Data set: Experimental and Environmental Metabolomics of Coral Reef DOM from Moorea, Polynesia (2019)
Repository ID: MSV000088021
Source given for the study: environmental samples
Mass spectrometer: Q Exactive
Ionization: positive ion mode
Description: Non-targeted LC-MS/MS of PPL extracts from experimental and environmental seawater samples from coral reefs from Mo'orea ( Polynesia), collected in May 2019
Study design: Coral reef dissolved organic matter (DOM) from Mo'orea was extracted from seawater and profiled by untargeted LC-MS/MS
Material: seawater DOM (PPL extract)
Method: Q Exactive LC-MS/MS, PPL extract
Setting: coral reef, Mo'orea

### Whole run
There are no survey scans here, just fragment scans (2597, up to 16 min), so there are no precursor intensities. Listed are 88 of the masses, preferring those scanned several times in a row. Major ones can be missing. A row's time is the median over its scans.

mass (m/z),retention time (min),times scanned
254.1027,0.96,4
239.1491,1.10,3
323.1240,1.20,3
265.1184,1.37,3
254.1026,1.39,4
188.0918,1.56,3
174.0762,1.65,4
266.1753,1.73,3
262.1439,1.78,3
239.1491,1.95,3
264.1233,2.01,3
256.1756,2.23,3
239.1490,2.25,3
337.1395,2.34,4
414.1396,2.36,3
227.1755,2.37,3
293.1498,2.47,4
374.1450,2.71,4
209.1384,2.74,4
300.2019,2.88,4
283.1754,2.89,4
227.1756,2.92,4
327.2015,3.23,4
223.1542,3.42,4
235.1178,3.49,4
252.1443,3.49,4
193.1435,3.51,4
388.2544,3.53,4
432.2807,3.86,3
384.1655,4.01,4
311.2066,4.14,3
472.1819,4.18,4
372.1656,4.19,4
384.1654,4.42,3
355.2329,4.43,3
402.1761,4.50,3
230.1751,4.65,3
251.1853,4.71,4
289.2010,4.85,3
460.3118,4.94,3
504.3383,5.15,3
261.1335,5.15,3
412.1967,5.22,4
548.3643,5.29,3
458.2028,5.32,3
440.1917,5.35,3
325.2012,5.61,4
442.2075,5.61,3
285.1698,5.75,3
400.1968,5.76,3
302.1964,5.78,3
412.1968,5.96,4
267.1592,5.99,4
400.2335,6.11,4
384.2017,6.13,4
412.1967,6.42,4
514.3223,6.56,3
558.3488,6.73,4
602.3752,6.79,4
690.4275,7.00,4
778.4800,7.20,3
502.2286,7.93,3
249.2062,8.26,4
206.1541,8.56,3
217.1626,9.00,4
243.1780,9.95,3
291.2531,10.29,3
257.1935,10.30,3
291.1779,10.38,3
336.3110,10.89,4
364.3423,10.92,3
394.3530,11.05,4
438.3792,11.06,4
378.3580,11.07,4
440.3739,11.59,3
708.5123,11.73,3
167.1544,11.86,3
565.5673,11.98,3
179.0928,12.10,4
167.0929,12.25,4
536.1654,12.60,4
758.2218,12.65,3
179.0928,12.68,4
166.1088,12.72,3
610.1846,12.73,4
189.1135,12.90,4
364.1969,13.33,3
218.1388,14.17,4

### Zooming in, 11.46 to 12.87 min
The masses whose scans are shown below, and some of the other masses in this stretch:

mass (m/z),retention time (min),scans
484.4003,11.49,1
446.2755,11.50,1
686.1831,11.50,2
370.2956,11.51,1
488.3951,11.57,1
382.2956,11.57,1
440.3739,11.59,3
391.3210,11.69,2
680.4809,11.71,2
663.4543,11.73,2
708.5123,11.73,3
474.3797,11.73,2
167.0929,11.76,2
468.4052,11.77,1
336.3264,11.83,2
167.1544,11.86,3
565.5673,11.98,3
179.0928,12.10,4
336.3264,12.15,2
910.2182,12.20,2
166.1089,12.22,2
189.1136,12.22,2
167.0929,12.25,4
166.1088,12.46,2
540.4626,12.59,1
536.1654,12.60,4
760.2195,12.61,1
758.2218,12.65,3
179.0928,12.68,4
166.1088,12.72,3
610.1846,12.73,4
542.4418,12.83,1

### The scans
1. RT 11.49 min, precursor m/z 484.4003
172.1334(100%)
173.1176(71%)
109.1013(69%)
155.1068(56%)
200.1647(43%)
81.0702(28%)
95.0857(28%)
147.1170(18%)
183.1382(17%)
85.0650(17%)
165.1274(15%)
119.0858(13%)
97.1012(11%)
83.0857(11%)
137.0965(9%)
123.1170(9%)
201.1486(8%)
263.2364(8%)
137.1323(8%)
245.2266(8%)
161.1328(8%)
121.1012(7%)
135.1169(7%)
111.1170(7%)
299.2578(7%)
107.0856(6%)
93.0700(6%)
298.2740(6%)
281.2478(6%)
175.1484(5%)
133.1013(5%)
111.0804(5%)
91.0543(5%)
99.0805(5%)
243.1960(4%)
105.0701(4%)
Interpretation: Tentative composition C28H54NO5+. Confidence 0.90.
Assigned peaks:
81.0702: C6H9+
83.0857: C6H11+
85.0650: C5H9O+
91.0543: C7H7+
93.0700: C7H9+
95.0857: C7H11+
97.1012: C7H13+
99.0805: C6H11O+
105.0701: C8H9+
107.0856: C8H11+
109.1013: C8H13+
111.0804: C7H11O+
111.1170: C8H15+
119.0858: C9H11+
121.1012: C9H13+
123.1170: C9H15+
133.1013: C10H13+
135.1169: C10H15+
137.0965: C9H13O+
137.1323: C10H17+
147.1170: C11H15+
155.1068: C9H15O2+
161.1328: C12H17+
165.1274: C11H17O+
172.1334: C9H18NO2+
173.1176: C9H17O3+
175.1484: C13H19+
183.1382: C11H19O2+
200.1647: C11H22NO2+
201.1486: C11H21O3+
243.1960: C14H27O3+
245.2266: C18H29+
263.2364: C18H31O+
281.2478: C18H33O2+
298.2740: C18H36NO2+
299.2578: C18H35O3+

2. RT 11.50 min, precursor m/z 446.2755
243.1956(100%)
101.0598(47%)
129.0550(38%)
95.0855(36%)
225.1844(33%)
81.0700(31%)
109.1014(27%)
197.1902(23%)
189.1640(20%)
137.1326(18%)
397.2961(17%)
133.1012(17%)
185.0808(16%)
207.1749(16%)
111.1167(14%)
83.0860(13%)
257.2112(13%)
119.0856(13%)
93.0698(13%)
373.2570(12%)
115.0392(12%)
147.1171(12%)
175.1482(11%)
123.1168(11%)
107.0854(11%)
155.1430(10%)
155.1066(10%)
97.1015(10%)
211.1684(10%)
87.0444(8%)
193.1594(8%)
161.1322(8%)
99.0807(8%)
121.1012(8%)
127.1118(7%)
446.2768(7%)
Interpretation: Ion formula C22H40NO8+; adduct and structure open. Confidence 0.98.
Assigned peaks:
81.0700: C6H9+
83.0860: C6H11+
87.0444: C4H7O2+
93.0698: C7H9+
95.0855: C7H11+
97.1015: C7H13+
99.0807: C6H11O+
101.0598: C5H9O2+
107.0854: C8H11+
109.1014: C8H13+
111.1167: C8H15+
115.0392: C5H7O3+
119.0856: C9H11+
121.1012: C9H13+
123.1168: C9H15+
127.1118: C8H15O+
129.0550: C6H9O3+
133.1012: C10H13+
137.1326: C10H17+
147.1171: C11H15+
155.1066: C9H15O2+
155.1430: C10H19O+
161.1322: C12H17+
175.1482: C13H19+
185.0808: C9H13O4+
189.1640: C14H21+
193.1594: C13H21O+
197.1902: C13H25O+
207.1749: C14H23O+
225.1844: C14H25O2+
243.1956: C14H27O3+
257.2112: C15H29O3+
446.2768: C22H40NO8+ precursor

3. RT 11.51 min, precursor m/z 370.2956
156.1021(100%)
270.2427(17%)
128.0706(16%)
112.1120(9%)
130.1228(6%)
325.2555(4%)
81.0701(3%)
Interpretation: Ion formula C21H40NO4+; adduct and structure open. Confidence 1.00.
Assigned peaks:
112.1120: C7H14N+
128.0706: C6H10NO2+
130.1228: C7H16NO+
156.1021: C8H14NO2+
270.2427: C16H32NO2+

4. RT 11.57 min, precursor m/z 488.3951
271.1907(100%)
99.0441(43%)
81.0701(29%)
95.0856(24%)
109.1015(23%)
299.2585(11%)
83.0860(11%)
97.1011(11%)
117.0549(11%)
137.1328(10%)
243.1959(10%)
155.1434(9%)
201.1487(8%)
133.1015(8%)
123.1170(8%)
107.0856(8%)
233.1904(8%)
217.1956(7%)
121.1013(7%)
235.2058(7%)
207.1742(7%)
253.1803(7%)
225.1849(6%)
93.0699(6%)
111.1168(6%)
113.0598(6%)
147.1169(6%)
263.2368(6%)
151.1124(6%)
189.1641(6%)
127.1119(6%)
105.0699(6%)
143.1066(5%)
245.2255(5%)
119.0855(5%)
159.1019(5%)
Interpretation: Ion formula C27H54NO6+; adduct and structure open. Confidence 0.96.
Assigned peaks:
81.0701: C6H9+
83.0860: C6H11+
93.0699: C7H9+
95.0856: C7H11+
97.1011: C7H13+
99.0441: C5H7O2+
105.0699: C8H9+
107.0856: C8H11+
109.1015: C8H13+
111.1168: C8H15+
113.0598: C6H9O2+
117.0549: C5H9O3+
119.0855: C9H11+
121.1013: C9H13+
123.1170: C9H15+
127.1119: C8H15O+
133.1015: C10H13+
137.1328: C10H17+
143.1066: C8H15O2+
147.1169: C11H15+
151.1124: C10H15O+
155.1434: C10H19O+
159.1019: C8H15O3+
189.1641: C14H21+
201.1487: C11H21O3+
207.1742: C14H23O+
217.1956: C16H25+
225.1849: C14H25O2+
233.1904: C16H25O+
235.2058: C16H27O+
243.1959: C14H27O3+
253.1803: C15H25O3+
263.2368: C18H31O+
271.1907: C15H27O4+
299.2585: C18H35O3+

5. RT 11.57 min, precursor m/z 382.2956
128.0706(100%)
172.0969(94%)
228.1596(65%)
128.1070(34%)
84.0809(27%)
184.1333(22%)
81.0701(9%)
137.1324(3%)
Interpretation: Tentative composition C22H40NO4+. Confidence 0.85.
Assigned peaks:
81.0701: C6H9+
84.0809: C5H10N+
128.0706: C6H10NO2+
128.1070: C7H14NO+
172.0969: C8H14NO3+
184.1333: C10H18NO2+
228.1596: C12H22NO3+

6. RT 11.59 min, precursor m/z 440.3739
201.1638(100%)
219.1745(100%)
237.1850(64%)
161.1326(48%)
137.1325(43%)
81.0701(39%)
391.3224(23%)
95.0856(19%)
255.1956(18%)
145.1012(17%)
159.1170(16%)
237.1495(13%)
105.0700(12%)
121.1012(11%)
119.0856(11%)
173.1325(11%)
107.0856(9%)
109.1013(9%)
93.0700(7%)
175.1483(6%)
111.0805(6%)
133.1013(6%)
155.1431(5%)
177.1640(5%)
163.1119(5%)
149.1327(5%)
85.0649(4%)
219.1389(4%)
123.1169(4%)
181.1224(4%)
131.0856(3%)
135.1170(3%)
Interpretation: Ion formula C26H50NO4+; adduct and structure open. Confidence 0.91.
Assigned peaks:
81.0701: C6H9+
85.0649: C5H9O+
93.0700: C7H9+
95.0856: C7H11+
105.0700: C8H9+
107.0856: C8H11+
109.1013: C8H13+
111.0805: C7H11O+
119.0856: C9H11+
121.1012: C9H13+
123.1169: C9H15+
133.1013: C10H13+
137.1325: C10H17+
145.1012: C11H13+
149.1327: C11H17+
155.1431: C10H19O+
159.1170: C12H15+
161.1326: C12H17+
163.1119: C11H15O+
173.1325: C13H17+
175.1483: C13H19+
177.1640: C13H21+
201.1638: C15H21+
219.1389: C14H19O2+
219.1745: C15H23O+
237.1495: C14H21O3+
237.1850: C15H25O2+
255.1956: C15H27O3+

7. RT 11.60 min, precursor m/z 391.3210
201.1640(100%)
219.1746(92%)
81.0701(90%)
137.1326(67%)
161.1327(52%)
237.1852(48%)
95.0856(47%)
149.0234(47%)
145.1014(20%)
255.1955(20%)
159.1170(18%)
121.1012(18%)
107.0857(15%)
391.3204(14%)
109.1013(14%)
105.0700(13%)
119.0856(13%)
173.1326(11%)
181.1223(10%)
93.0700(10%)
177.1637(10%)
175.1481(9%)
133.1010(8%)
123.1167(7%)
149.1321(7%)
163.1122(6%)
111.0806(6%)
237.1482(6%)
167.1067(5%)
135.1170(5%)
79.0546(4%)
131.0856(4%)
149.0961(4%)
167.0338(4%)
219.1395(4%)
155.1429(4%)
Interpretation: Ion formula C25H43O3+; adduct and structure open. Confidence 0.97.
Assigned peaks:
79.0546: C6H7+
81.0701: C6H9+
93.0700: C7H9+
95.0856: C7H11+
105.0700: C8H9+
107.0857: C8H11+
109.1013: C8H13+
111.0806: C7H11O+
119.0856: C9H11+
121.1012: C9H13+
123.1167: C9H15+
131.0856: C10H11+
133.1010: C10H13+
135.1170: C10H15+
137.1326: C10H17+
145.1014: C11H13+
149.1321: C11H17+
159.1170: C12H15+
161.1327: C12H17+
163.1122: C11H15O+
167.1067: C10H15O2+
173.1326: C13H17+
175.1481: C13H19+
177.1637: C13H21+
181.1223: C11H17O2+
201.1640: C15H21+
219.1746: C15H23O+
237.1482: C14H21O3+
237.1852: C15H25O2+
255.1955: C15H27O3+
391.3204: C25H43O3+ precursor

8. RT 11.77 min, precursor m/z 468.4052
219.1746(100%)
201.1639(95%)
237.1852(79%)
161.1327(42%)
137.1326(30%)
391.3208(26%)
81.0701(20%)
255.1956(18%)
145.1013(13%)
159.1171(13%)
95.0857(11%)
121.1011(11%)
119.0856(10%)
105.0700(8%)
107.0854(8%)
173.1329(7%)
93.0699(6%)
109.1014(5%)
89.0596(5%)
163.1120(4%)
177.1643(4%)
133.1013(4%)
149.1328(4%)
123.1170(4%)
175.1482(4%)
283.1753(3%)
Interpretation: Tentative composition C28H54NO4+. Confidence 0.88.
Assigned peaks:
81.0701: C6H9+
93.0699: C7H9+
95.0857: C7H11+
105.0700: C8H9+
107.0854: C8H11+
109.1014: C8H13+
119.0856: C9H11+
121.1011: C9H13+
137.1326: C10H17+
145.1013: C11H13+
159.1171: C12H15+
161.1327: C12H17+
163.1120: C11H15O+
173.1329: C13H17+
201.1639: C15H21+
219.1746: C15H23O+
237.1852: C15H25O2+
255.1956: C15H27O3+
391.3208: C25H43O3+

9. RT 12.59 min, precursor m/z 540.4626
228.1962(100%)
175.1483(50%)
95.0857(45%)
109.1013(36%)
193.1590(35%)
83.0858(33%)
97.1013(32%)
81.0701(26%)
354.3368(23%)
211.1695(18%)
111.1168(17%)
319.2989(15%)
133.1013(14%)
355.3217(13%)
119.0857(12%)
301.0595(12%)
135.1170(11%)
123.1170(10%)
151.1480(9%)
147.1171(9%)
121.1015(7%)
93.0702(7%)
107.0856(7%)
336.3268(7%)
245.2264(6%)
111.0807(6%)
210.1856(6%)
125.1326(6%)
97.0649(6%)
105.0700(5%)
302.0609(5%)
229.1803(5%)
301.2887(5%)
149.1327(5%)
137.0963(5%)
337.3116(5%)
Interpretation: Tentative composition C32H62NO5+. Confidence 0.76.
Assigned peaks:
81.0701: C6H9+
83.0858: C6H11+
93.0702: C7H9+
95.0857: C7H11+
97.0649: C6H9O+
97.1013: C7H13+
105.0700: C8H9+
107.0856: C8H11+
109.1013: C8H13+
111.0807: C7H11O+
111.1168: C8H15+
119.0857: C9H11+
121.1015: C9H13+
123.1170: C9H15+
125.1326: C9H17+
133.1013: C10H13+
135.1170: C10H15+
137.0963: C9H13O+
147.1171: C11H15+
149.1327: C11H17+
151.1480: C11H19+
175.1483: C13H19+
193.1590: C13H21O+
210.1856: C13H24NO+
211.1695: C13H23O2+
228.1962: C13H26NO2+
229.1803: C13H25O3+
245.2264: C18H29+
319.2989: C22H39O+
336.3268: C22H42NO+
354.3368: C22H44NO2+
355.3217: C22H43O3+

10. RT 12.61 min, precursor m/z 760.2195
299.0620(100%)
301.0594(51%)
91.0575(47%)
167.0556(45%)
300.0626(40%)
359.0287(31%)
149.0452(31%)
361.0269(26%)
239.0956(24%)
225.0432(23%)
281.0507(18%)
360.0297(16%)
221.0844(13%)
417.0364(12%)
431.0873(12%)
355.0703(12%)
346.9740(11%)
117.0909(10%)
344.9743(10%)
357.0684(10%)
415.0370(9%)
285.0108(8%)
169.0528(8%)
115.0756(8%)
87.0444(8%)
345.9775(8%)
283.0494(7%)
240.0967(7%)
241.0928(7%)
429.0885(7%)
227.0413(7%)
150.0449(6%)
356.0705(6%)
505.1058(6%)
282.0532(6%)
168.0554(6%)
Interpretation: Fragments with one fitting formula: 168.0554 C10H6N3+, 117.0909 C6H13O2+, 115.0756 C6H11O2+, 87.0444 C4H7O2+.

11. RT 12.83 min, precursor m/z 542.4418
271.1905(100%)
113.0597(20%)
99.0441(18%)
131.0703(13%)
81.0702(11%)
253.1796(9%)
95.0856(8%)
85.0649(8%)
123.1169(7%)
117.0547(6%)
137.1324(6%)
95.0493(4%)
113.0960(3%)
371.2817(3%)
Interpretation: Tentative composition C31H60NO6+. Confidence 0.58.
Assigned peaks:
81.0702: C6H9+
85.0649: C5H9O+
95.0493: C6H7O+
95.0856: C7H11+
99.0441: C5H7O2+
113.0597: C6H9O2+
117.0547: C5H9O3+
123.1169: C9H15+
131.0703: C6H11O3+
137.1324: C10H17+
253.1796: C15H25O3+
271.1905: C15H27O4+

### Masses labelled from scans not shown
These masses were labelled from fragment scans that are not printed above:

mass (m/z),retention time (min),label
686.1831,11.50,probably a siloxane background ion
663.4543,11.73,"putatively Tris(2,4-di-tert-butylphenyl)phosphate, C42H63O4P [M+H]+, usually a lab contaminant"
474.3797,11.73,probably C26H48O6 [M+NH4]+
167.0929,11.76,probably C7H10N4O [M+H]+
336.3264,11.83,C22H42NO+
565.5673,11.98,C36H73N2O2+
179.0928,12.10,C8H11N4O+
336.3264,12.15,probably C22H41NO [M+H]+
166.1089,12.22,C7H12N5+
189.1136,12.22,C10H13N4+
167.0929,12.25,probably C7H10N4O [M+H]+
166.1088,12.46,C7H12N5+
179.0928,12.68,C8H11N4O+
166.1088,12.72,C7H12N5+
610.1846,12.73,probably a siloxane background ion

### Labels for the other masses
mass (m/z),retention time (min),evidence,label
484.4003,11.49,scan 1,tentatively C28H54NO5+
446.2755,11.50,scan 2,C22H40NO8+
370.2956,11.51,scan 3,C21H40NO4+
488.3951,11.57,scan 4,C27H54NO6+
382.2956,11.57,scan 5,tentatively C22H40NO4+
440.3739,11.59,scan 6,C26H50NO4+
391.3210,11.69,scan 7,C25H43O3+
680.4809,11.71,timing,"probably [M+NH4]+ of the molecule that gives 663.4543 (putatively Tris(2,4-di-tert-butylphenyl)phosphate), usually a lab contaminant"
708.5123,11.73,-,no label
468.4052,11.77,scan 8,tentatively C28H54NO4+
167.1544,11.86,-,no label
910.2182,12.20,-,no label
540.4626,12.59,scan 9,tentatively C32H62NO5+
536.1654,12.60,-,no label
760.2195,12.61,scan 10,no label
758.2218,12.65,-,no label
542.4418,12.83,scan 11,tentatively C31H60NO6+

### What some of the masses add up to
- At 11.73 min, 2 masses probably come from one molecule, putatively Tris(2,4-di-tert-butylphenyl)phosphate (C42H63O4P), usually a lab contaminant: 663.4543 [M+H]+ and 680.4809 [M+NH4]+.